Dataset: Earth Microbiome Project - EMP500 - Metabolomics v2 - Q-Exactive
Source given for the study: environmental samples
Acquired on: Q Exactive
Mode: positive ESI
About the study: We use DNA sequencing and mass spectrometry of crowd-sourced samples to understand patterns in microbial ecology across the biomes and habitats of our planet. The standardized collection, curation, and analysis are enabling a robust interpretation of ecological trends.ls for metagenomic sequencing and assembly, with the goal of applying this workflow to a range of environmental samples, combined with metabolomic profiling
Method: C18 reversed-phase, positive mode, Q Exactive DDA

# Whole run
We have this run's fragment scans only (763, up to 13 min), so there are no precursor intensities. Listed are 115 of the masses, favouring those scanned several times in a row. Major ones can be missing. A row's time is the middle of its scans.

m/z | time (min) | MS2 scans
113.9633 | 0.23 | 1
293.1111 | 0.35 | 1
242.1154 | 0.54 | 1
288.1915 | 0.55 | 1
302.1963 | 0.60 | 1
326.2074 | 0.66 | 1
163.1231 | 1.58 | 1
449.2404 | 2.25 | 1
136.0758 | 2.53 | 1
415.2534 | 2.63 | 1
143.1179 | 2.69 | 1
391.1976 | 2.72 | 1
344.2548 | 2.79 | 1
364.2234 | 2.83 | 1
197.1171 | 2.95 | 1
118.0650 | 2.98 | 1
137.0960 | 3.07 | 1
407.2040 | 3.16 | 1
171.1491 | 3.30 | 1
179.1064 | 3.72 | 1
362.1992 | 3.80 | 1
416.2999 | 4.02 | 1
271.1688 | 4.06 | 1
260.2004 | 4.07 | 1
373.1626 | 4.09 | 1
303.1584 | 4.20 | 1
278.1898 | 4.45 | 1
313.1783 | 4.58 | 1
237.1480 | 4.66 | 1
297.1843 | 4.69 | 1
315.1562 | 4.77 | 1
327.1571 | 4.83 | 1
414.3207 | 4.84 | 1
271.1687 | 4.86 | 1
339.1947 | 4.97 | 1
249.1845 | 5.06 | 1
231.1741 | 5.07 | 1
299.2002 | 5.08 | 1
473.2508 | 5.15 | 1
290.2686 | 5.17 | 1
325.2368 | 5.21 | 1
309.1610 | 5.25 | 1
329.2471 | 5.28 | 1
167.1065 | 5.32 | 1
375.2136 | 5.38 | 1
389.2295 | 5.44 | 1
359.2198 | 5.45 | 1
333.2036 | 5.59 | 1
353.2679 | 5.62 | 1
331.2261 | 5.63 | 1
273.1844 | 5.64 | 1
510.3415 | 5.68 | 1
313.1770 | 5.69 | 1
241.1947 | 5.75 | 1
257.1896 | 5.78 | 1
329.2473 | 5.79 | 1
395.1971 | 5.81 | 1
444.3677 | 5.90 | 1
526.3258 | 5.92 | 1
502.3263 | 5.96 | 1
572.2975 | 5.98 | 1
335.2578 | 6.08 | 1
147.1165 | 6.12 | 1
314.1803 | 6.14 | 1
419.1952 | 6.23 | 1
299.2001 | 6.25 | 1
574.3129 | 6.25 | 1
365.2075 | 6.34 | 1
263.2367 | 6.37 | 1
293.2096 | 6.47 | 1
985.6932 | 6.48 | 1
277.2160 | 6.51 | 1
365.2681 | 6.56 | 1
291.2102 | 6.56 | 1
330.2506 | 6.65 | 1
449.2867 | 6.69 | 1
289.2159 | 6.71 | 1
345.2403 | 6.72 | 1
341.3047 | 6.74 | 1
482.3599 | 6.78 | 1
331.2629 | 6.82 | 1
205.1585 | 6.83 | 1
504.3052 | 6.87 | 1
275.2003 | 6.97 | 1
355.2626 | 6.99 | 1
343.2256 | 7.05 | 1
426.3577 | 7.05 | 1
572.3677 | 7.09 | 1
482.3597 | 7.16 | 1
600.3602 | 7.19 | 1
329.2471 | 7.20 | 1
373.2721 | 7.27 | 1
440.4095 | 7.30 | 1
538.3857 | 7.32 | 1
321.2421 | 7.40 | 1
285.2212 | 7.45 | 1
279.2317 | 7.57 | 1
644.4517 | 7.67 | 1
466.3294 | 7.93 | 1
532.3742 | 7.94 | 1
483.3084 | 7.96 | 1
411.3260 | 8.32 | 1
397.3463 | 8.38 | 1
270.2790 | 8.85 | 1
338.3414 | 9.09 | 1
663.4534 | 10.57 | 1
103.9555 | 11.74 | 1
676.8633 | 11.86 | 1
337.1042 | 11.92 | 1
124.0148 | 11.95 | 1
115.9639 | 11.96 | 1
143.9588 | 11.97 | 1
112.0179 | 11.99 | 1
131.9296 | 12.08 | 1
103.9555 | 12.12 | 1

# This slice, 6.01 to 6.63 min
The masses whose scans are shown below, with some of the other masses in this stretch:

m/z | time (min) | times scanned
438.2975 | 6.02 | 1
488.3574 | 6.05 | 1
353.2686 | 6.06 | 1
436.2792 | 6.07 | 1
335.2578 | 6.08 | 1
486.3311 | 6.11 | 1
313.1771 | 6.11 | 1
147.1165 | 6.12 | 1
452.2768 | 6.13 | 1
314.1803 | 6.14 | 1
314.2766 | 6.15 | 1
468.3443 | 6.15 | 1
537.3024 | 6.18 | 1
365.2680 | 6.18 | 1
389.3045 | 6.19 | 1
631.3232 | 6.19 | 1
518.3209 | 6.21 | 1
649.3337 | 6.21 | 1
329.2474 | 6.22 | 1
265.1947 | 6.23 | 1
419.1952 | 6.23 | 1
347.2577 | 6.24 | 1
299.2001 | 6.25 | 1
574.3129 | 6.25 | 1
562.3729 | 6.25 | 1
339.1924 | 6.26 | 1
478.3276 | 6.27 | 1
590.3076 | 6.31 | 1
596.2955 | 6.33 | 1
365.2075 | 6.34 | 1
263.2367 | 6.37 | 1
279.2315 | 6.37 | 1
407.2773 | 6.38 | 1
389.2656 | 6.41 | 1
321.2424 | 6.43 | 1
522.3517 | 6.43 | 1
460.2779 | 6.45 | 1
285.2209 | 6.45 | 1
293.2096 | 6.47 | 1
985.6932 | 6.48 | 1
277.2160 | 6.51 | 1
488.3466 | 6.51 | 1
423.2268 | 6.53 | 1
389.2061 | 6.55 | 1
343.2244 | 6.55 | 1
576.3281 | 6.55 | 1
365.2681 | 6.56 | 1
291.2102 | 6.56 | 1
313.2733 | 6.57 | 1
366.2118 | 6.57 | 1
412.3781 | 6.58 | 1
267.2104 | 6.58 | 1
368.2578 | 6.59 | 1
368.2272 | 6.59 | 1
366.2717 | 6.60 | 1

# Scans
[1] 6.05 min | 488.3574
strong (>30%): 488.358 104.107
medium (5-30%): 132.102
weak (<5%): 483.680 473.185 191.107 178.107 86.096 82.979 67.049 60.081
[M+H]+ of C26H49NO7; probably CCCCCCC=CCCCCCCCC(=O)OCC(O)COC(OCC[N+](C)(C)C)C(=O)[O-] or a near isomer. (p = 0.76).
Assigned peaks: 86.096 C5H12N+ | 104.107 C5H14NO+ | 132.102 C6H14NO2+ | 178.107 C7H16NO4+ | 488.358 C26H50NO7+ precursor

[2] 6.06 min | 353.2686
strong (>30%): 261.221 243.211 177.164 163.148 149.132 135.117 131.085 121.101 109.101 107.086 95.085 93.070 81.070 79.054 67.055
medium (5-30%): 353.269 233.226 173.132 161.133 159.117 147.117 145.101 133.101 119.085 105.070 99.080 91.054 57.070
Tentatively the lipid MG 18:3 (C21H36O4, [M+H]+). (p = 0.57).
Assigned peaks: 57.070 C4H9+ | 67.055 C5H7+ | 79.054 C6H7+ | 81.070 C6H9+ | 91.054 C7H7+ | 93.070 C7H9+ | 95.085 C7H11+ | 99.080 C6H11O+ | 105.070 C8H9+ | 107.086 C8H11+ | 109.101 C8H13+ | 119.085 C9H11+ | 121.101 C9H13+ | 131.085 C10H11+ | 133.101 C10H13+ | 135.117 C10H15+ | 145.101 C11H13+ | 147.117 C11H15+ | 149.132 C11H17+ | 159.117 C12H15+ | 161.133 C12H17+ | 163.148 C12H19+ | 173.132 C13H17+ | 177.164 C13H21+ | 233.226 C17H29+ | 243.211 C18H27+ | 261.221 C18H29O+ (loss of C3H8O3) | 353.269 C21H37O4+ precursor

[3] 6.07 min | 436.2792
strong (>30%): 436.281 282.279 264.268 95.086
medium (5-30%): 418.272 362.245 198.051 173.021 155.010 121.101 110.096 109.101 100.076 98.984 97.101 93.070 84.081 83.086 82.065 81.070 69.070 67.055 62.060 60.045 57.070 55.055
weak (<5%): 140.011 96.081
Fragments with one fitting formula: 121.101 C9H13+, 110.096 C7H12N+, 109.101 C8H13+, 100.076 C5H10NO+, 97.101 C7H13+, 95.086 C7H11+, 93.070 C7H9+, 84.081 C5H10N+, 83.086 C6H11+, 82.065 C5H8N+, 81.070 C6H9+, 69.070 C5H9+, 67.055 C5H7+, 62.060 C2H8NO+, 60.045 C2H6NO+, 57.070 C4H9+, 55.055 C4H7+. Formula candidates: C23H38N3O5+, score 0.34. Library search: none.

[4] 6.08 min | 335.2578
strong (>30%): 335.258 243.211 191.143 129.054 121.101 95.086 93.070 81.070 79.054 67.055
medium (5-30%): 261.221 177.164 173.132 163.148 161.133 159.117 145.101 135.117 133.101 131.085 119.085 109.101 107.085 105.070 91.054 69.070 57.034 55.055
Comes out with scan 2, and the two masses fit one molecule, C21H36O4, as [M+H]+ there and [M+H-H2O]+ here. So this ion is probably C21H35O3+.
Assigned peaks: 55.055 C4H7+ | 57.034 C3H5O+ | 67.055 C5H7+ | 69.070 C5H9+ | 79.054 C6H7+ | 81.070 C6H9+ | 91.054 C7H7+ | 93.070 C7H9+ | 95.086 C7H11+ | 105.070 C8H9+ | 107.085 C8H11+ | 109.101 C8H13+ | 119.085 C9H11+ | 121.101 C9H13+ | 129.054 C6H9O3+ | 131.085 C10H11+ | 133.101 C10H13+ | 135.117 C10H15+ | 145.101 C11H13+ | 159.117 C12H15+ | 161.133 C12H17+ | 163.148 C12H19+ | 173.132 C13H17+ | 177.164 C13H21+ | 191.143 C13H19O+ | 243.211 C18H27+ (loss of C3H8O3) | 261.221 C18H29O+ (loss of C3H6O2) | 335.258 C21H35O3+ precursor

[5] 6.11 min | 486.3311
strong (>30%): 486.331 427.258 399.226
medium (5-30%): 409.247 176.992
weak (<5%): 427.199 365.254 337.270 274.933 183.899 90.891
Ion formula probably C24H50NNaO5P+. Another ion of the same compound would help confirm this. (p = 0.87).
Assigned peaks: 176.992 C3H7NaO5P+ | 399.226 C19H37NaO5P+ (loss of C5H13N) | 427.258 C21H41NaO5P+ (loss of C3H9N) | 486.331 C24H50NNaO5P+ precursor

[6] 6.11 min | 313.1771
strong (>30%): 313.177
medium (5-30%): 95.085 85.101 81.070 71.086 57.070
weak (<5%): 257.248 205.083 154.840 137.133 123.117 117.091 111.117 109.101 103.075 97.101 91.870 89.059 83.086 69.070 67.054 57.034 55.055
The ion is C18H26NaO3+. Another ion of the same compound would help confirm this. (p = 0.92).
Assigned peaks: 55.055 C4H7+ | 57.034 C3H5O+ | 57.070 C4H9+ | 67.054 C5H7+ | 69.070 C5H9+ | 71.086 C5H11+ | 81.070 C6H9+ | 83.086 C6H11+ | 85.101 C6H13+ | 95.085 C7H11+ | 97.101 C7H13+ | 103.075 C5H11O2+ | 109.101 C8H13+ | 111.117 C8H15+ | 117.091 C6H13O2+ | 123.117 C9H15+ | 205.083 C10H14NaO3+ | 313.177 C18H26NaO3+ precursor

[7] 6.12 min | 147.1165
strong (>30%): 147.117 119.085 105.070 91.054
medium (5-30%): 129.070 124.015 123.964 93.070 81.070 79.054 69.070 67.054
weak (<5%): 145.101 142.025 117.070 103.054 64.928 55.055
The ion is C11H15+. (p = 1.00).
Assigned peaks: 55.055 C4H7+ (loss of C7H8) | 67.054 C5H7+ (loss of C6H8) | 69.070 C5H9+ (loss of C6H6) | 79.054 C6H7+ (loss of C5H8) | 81.070 C6H9+ (loss of C5H6) | 91.054 C7H7+ (loss of C4H8) | 93.070 C7H9+ (loss of C4H6) | 105.070 C8H9+ (loss of C3H6) | 119.085 C9H11+ (loss of C2H4) | 147.117 C11H15+ precursor

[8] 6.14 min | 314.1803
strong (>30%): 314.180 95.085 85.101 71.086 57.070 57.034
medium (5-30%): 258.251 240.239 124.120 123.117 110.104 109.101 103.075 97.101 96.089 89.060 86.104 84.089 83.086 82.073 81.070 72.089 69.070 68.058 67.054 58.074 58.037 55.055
Fragments with one fitting formula: 123.117 C9H15+, 109.101 C8H13+, 103.075 C5H11O2+, 97.101 C7H13+, 95.085 C7H11+, 89.060 C4H9O2+, 85.101 C6H13+, 83.086 C6H11+, 81.070 C6H9+, 71.086 C5H11+, 69.070 C5H9+, 67.054 C5H7+, 57.070 C4H9+, 57.034 C3H5O+, 55.055 C4H7+. Formula candidates: C12H28NO8+, score 0.45. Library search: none.

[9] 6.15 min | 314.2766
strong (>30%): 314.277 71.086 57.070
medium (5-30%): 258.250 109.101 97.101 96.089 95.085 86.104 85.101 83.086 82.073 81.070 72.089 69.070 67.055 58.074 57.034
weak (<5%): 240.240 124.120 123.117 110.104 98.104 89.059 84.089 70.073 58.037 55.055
Likely formula C19H36O3 ([M+H]+, ion C19H37O3+). The selected precursor is its M+1 isotope peak. (p = 0.75)

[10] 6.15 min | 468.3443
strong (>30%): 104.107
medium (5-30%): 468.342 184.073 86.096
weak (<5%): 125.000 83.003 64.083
Probably LPC O-15:0, C23H50NO6P, as [M+H]+. (p = 0.83).
Assigned peaks: 86.096 C5H12N+ | 104.107 C5H14NO+ | 184.073 C5H15NO4P+ | 468.342 C23H51NO6P+ precursor

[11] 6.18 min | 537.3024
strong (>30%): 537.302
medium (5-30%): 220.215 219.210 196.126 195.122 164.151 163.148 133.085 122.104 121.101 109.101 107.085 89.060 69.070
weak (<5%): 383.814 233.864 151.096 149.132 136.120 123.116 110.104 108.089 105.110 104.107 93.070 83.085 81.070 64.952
Fragments with one fitting formula: 163.148 C12H19+, 149.132 C11H17+, 123.116 C9H15+, 121.101 C9H13+, 109.101 C8H13+, 107.085 C8H11+, 104.107 C5H14NO+, 93.070 C7H9+, 89.060 C4H9O2+, 83.085 C6H11+, 81.070 C6H9+, 69.070 C5H9+. Commonly read as 104.107 (choline), 89.060 (polyethylene glycol unit), though other structures fit. No confident formula. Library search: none.

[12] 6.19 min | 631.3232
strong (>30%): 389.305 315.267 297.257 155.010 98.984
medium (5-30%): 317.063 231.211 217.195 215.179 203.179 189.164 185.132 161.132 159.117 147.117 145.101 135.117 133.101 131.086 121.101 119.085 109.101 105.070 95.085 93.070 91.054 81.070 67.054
Tentatively the lipid LPI 22:4 (C31H53O12P, [M+H-H2O]+). (p = 0.64).
Assigned peaks: 67.054 C5H7+ | 81.070 C6H9+ | 91.054 C7H7+ | 93.070 C7H9+ | 95.085 C7H11+ | 98.984 H4O4P+ | 105.070 C8H9+ | 109.101 C8H13+ | 119.085 C9H11+ | 121.101 C9H13+ | 131.086 C10H11+ | 133.101 C10H13+ | 135.117 C10H15+ | 145.101 C11H13+ | 147.117 C11H15+ | 155.010 C3H8O5P+ | 159.117 C12H15+ | 161.132 C12H17+ | 185.132 C14H17+ | 189.164 C14H21+ | 203.179 C15H23+ | 215.179 C16H23+ | 217.195 C16H25+ | 231.211 C17H27+ | 297.257 C22H33+ | 315.267 C22H35O+ | 317.063 C9H18O10P+ | 389.305 C25H41O3+

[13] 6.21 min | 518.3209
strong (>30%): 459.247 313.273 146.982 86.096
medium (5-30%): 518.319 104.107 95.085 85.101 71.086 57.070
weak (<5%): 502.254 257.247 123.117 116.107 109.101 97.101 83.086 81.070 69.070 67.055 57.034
Probably LPC 16:0, C24H50NO7P, as [M+Na]+. (p = 0.72).
Assigned peaks: 57.070 C4H9+ | 71.086 C5H11+ | 85.101 C6H13+ | 86.096 C5H12N+ | 95.085 C7H11+ | 104.107 C5H14NO+ | 109.101 C8H13+ | 146.982 C2H5NaO4P+ | 313.273 C19H37O3+ | 459.247 C21H41NaO7P+ (loss of C3H9N) | 518.319 C24H50NNaO7P+ precursor

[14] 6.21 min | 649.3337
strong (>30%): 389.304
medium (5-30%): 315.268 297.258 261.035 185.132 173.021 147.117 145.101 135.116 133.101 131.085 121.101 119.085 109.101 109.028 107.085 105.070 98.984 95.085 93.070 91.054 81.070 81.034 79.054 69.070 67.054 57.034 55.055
Comes out with scan 12, and together they fit one molecule, C31H53O12P, as [M+H-H2O]+ there and [M+H]+ here. Probably LPI 22:4, C31H53O12P, as [M+H]+. (p = 0.73).
Assigned peaks: 55.055 C4H7+ | 57.034 C3H5O+ | 67.054 C5H7+ | 69.070 C5H9+ | 79.054 C6H7+ | 81.034 C5H5O+ | 81.070 C6H9+ | 91.054 C7H7+ | 93.070 C7H9+ | 95.085 C7H11+ | 98.984 H4O4P+ | 105.070 C8H9+ | 107.085 C8H11+ | 109.028 C6H5O2+ | 109.101 C8H13+ | 119.085 C9H11+ | 121.101 C9H13+ | 131.085 C10H11+ | 133.101 C10H13+ | 135.116 C10H15+ | 145.101 C11H13+ | 147.117 C11H15+ | 173.021 C3H10O6P+ | 185.132 C14H17+ | 297.258 C22H33+ | 315.268 C22H35O+ | 389.304 C25H41O3+

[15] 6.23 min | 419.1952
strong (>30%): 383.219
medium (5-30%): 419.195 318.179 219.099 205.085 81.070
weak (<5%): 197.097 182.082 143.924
Precursor loses HCl to 383.219. Fragments with one fitting formula: 81.070 C6H9+. No confident formula. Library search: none.

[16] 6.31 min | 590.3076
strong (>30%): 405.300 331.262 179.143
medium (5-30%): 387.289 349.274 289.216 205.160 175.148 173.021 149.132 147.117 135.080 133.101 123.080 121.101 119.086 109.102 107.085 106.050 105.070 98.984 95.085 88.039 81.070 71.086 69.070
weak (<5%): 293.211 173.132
Likely formula C28H48NO10P ([M+H]+, ion C28H49NO10P+). (p = 0.71).
Assigned peaks: 69.070 C5H9+ | 71.086 C5H11+ | 81.070 C6H9+ | 88.039 C3H6NO2+ | 95.085 C7H11+ | 98.984 H4O4P+ | 105.070 C8H9+ | 106.050 C3H8NO3+ | 107.085 C8H11+ | 109.102 C8H13+ | 119.086 C9H11+ | 121.101 C9H13+ | 123.080 C8H11O+ | 133.101 C10H13+ | 135.080 C9H11O+ | 147.117 C11H15+ | 149.132 C11H17+ | 173.021 C3H10O6P+ | 173.132 C13H17+ | 175.148 C13H19+ | 179.143 C12H19O+ | 289.216 C19H29O2+ | 293.211 C18H29O3+ | 331.262 C22H35O2+ | 349.274 C22H37O3+ | 387.289 C25H39O3+ | 405.300 C25H41O4+
Possible structures for C28H48NO10P [M+H]+ (probability): CCCCCc1oc(C=CCCCCCCCCC(=O)OCC(O)COP(=O)(O)OCC(N)C(=O)O)c(C)c1C (in silico), p=0.06 | CCCCCc1oc(C=CCCCCCCCCC(=O)OC(CO)COP(=O)(O)OCC(N)C(=O)O)c(C)c1C (in silico), p=0.05 | something else, p=0.89

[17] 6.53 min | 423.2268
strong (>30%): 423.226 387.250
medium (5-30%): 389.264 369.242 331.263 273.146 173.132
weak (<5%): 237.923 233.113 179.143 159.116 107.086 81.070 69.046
Likely formula C22H37ClO4 ([M+Na]+, ion C22H37ClNaO4+). (p = 0.95). Likely class: Fatty Acyls.
Assigned peaks: 107.086 C8H11+ | 173.132 C13H17+ | 179.143 C12H19O+ | 273.146 C15H22NaO3+ | 331.263 C22H35O2+ | 387.250 C22H36NaO4+ (loss of HCl) | 423.226 C22H37ClNaO4+ precursor
Possible structures for C22H37ClO4 [M+Na]+ (probability): nocloprost, CCCCC(C)(C)C(O)C=CC1C(O)CC(Cl)C1CC=CCCCC(=O)O, p=0.20 | CCCCCC(C)(O)C=CC1C(O)CC(Cl)C1CC=CCCCC(=O)OC, p=0.12 | something else, p=0.68

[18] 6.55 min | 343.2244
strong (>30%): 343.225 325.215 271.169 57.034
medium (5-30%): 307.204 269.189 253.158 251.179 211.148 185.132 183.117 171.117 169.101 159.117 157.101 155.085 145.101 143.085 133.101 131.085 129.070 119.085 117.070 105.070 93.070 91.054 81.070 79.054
Likely formula C20H32O3 ([M+Na]+, ion C20H32NaO3+). This scan alone may not settle the call. (p = 0.88).
Assigned peaks: 57.034 C3H5O+ | 79.054 C6H7+ | 81.070 C6H9+ | 91.054 C7H7+ | 93.070 C7H9+ | 105.070 C8H9+ | 117.070 C9H9+ | 119.085 C9H11+ | 129.070 C10H9+ | 131.085 C10H11+ | 133.101 C10H13+ | 143.085 C11H11+ | 145.101 C11H13+ | 155.085 C12H11+ | 157.101 C12H13+ | 159.117 C12H15+ | 169.101 C13H13+ | 171.117 C13H15+ | 183.117 C14H15+ | 185.132 C14H17+ | 251.179 C19H23+ | 269.189 C19H25O+ | 343.225 C20H32NaO3+ precursor

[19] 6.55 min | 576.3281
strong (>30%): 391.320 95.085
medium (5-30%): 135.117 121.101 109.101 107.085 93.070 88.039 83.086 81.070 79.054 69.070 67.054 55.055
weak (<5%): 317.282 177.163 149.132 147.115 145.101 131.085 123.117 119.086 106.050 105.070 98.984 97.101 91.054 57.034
Fragments with one fitting formula: 135.117 C10H15+, 121.101 C9H13+, 109.101 C8H13+, 107.085 C8H11+, 95.085 C7H11+, 93.070 C7H9+, 88.039 C3H6NO2+, 83.086 C6H11+, 81.070 C6H9+, 79.054 C6H7+, 69.070 C5H9+, 67.054 C5H7+, 55.055 C4H7+. Formula candidates: C28H51NO9P+, score 0.40; C30H46N3O8+, score 0.16. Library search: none.

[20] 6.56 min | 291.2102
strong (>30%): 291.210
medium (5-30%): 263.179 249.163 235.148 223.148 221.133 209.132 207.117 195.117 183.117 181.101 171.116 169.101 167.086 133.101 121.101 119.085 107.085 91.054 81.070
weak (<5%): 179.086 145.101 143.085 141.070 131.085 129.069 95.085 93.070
Ion formula probably C22H27+. (p = 0.78).
Assigned peaks: 81.070 C6H9+ | 91.054 C7H7+ | 93.070 C7H9+ | 95.085 C7H11+ | 107.085 C8H11+ | 119.085 C9H11+ | 121.101 C9H13+ | 129.069 C10H9+ | 131.085 C10H11+ | 133.101 C10H13+ | 141.070 C11H9+ | 143.085 C11H11+ | 145.101 C11H13+ | 167.086 C13H11+ | 169.101 C13H13+ | 171.116 C13H15+ | 179.086 C14H11+ | 181.101 C14H13+ | 183.117 C14H15+ | 195.117 C15H15+ (loss of C7H12) | 207.117 C16H15+ (loss of C6H12) | 209.132 C16H17+ (loss of C6H10) | 221.133 C17H17+ (loss of C5H10) | 223.148 C17H19+ (loss of C5H8) | 235.148 C18H19+ (loss of C4H8) | 249.163 C19H21+ (loss of C3H6) | 263.179 C20H23+ (loss of C2H4) | 291.210 C22H27+ precursor

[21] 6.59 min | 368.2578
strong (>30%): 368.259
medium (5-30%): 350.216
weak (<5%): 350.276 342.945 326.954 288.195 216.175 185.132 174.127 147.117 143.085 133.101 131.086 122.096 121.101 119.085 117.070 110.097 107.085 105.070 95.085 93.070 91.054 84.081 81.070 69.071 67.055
Ion formula probably C24H34NO2+. (p = 0.60).
Assigned peaks: 67.055 C5H7+ | 69.071 C5H9+ | 81.070 C6H9+ | 84.081 C5H10N+ | 91.054 C7H7+ | 93.070 C7H9+ | 95.085 C7H11+ | 105.070 C8H9+ | 107.085 C8H11+ | 110.097 C7H12N+ | 117.070 C9H9+ | 119.085 C9H11+ | 121.101 C9H13+ | 122.096 C8H12N+ | 131.086 C10H11+ | 133.101 C10H13+ | 143.085 C11H11+ | 147.117 C11H15+ | 174.127 C12H16N+ | 185.132 C14H17+ | 216.175 C15H22N+ | 288.195 C18H26NO2+ (loss of C6H8) | 368.259 C24H34NO2+ precursor

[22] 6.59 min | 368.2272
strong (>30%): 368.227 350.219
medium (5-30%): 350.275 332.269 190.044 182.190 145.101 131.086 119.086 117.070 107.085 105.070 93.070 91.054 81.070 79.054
Fragments with one fitting formula: 145.101 C11H13+, 131.086 C10H11+, 119.086 C9H11+, 117.070 C9H9+, 107.085 C8H11+, 105.070 C8H9+, 93.070 C7H9+, 91.054 C7H7+, 81.070 C6H9+, 79.054 C6H7+. No confident formula. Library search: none.

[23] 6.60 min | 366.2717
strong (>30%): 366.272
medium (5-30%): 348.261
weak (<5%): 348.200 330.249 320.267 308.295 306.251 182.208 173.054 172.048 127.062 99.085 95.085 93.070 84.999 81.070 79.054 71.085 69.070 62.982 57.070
Ion formula probably C22H37O4+. The selected precursor is its M+1 isotope peak.

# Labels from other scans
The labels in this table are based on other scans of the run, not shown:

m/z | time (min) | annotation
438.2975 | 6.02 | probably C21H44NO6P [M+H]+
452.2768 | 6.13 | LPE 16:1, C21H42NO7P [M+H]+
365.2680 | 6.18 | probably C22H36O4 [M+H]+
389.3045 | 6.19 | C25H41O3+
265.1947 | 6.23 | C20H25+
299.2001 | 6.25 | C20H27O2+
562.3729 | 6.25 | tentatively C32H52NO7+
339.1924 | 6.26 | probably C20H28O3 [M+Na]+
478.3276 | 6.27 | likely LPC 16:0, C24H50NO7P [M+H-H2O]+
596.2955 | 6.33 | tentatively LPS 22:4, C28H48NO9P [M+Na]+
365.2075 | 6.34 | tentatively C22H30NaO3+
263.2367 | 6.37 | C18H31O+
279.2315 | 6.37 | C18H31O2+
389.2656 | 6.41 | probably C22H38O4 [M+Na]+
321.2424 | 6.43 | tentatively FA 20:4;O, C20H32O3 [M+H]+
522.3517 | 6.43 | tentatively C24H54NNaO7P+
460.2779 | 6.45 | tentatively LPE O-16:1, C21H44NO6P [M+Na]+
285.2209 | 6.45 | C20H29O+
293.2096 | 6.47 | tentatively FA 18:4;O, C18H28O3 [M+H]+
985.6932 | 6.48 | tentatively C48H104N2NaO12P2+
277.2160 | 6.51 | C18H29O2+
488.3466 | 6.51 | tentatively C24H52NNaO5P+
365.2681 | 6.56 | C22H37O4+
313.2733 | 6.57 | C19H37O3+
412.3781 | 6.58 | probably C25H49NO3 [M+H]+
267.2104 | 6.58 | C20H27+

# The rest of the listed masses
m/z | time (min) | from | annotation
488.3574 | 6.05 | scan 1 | likely CCCCCCC=CCCCCCCCC(=O)OCC(O)COC(OCC[N+](C)(C)C)C(=O)[O-] or an isomer, C26H49NO7 [M+H]+
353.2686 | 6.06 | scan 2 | tentatively MG 18:3, C21H36O4 [M+H]+
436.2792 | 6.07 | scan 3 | unassigned
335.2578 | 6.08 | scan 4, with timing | probably [M+H-H2O]+ of the molecule that gives 353.2686 (tentatively MG 18:3)
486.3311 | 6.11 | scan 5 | tentatively C24H50NNaO5P+
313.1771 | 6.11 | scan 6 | probably C18H26NaO3+
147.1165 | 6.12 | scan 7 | C11H15+
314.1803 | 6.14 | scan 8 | unassigned
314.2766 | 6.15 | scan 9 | perhaps an isotope peak of C19H37O3+
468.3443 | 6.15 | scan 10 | likely LPC O-15:0, C23H50NO6P [M+H]+
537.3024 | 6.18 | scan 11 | unassigned
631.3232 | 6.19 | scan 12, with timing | probably [M+H-H2O]+ of the molecule that gives 649.3337 (likely LPI 22:4)
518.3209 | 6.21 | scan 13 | likely LPC 16:0, C24H50NO7P [M+Na]+
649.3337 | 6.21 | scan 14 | likely LPI 22:4, C31H53O12P [M+H]+
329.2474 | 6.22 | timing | probably [M+H-2H2O]+ of the molecule that gives 365.2680 (C22H36O4)
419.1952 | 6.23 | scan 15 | unassigned
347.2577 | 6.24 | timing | probably [M+H-H2O]+ of the molecule that gives 365.2680 (C22H36O4)
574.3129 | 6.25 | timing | probably [M+H]+ of the molecule that gives 596.2955 (tentatively LPS 22:4)
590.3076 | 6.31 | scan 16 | probably C28H48NO10P [M+H]+
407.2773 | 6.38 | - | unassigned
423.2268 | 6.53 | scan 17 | probably C22H37ClO4 [M+Na]+
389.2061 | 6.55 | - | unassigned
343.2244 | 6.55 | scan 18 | probably C20H32O3 [M+Na]+
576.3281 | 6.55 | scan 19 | unassigned
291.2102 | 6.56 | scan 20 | tentatively C22H27+
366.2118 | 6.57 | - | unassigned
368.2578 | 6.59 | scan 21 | tentatively C24H34NO2+
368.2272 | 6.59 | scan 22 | unassigned
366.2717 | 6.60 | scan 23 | perhaps an isotope peak of C22H37O4+

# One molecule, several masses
- At 6.06 min, 2 masses probably come from one molecule, tentatively MG 18:3 (C21H36O4): 353.2686 [M+H]+ and 335.2578 [M+H-H2O]+.
- At 6.18 min, 3 masses probably come from one molecule, C22H36O4: 365.2680 [M+H]+, 347.2577 [M+H-H2O]+ and 329.2474 [M+H-2H2O]+.
- At 6.21 min, 2 masses probably come from one molecule, likely LPI 22:4 (C31H53O12P): 649.3337 [M+H]+ and 631.3232 [M+H-H2O]+.
- At 6.33 min, 2 masses probably come from one molecule, tentatively LPS 22:4 (C28H48NO9P): 596.2955 [M+Na]+ and 574.3129 [M+H]+.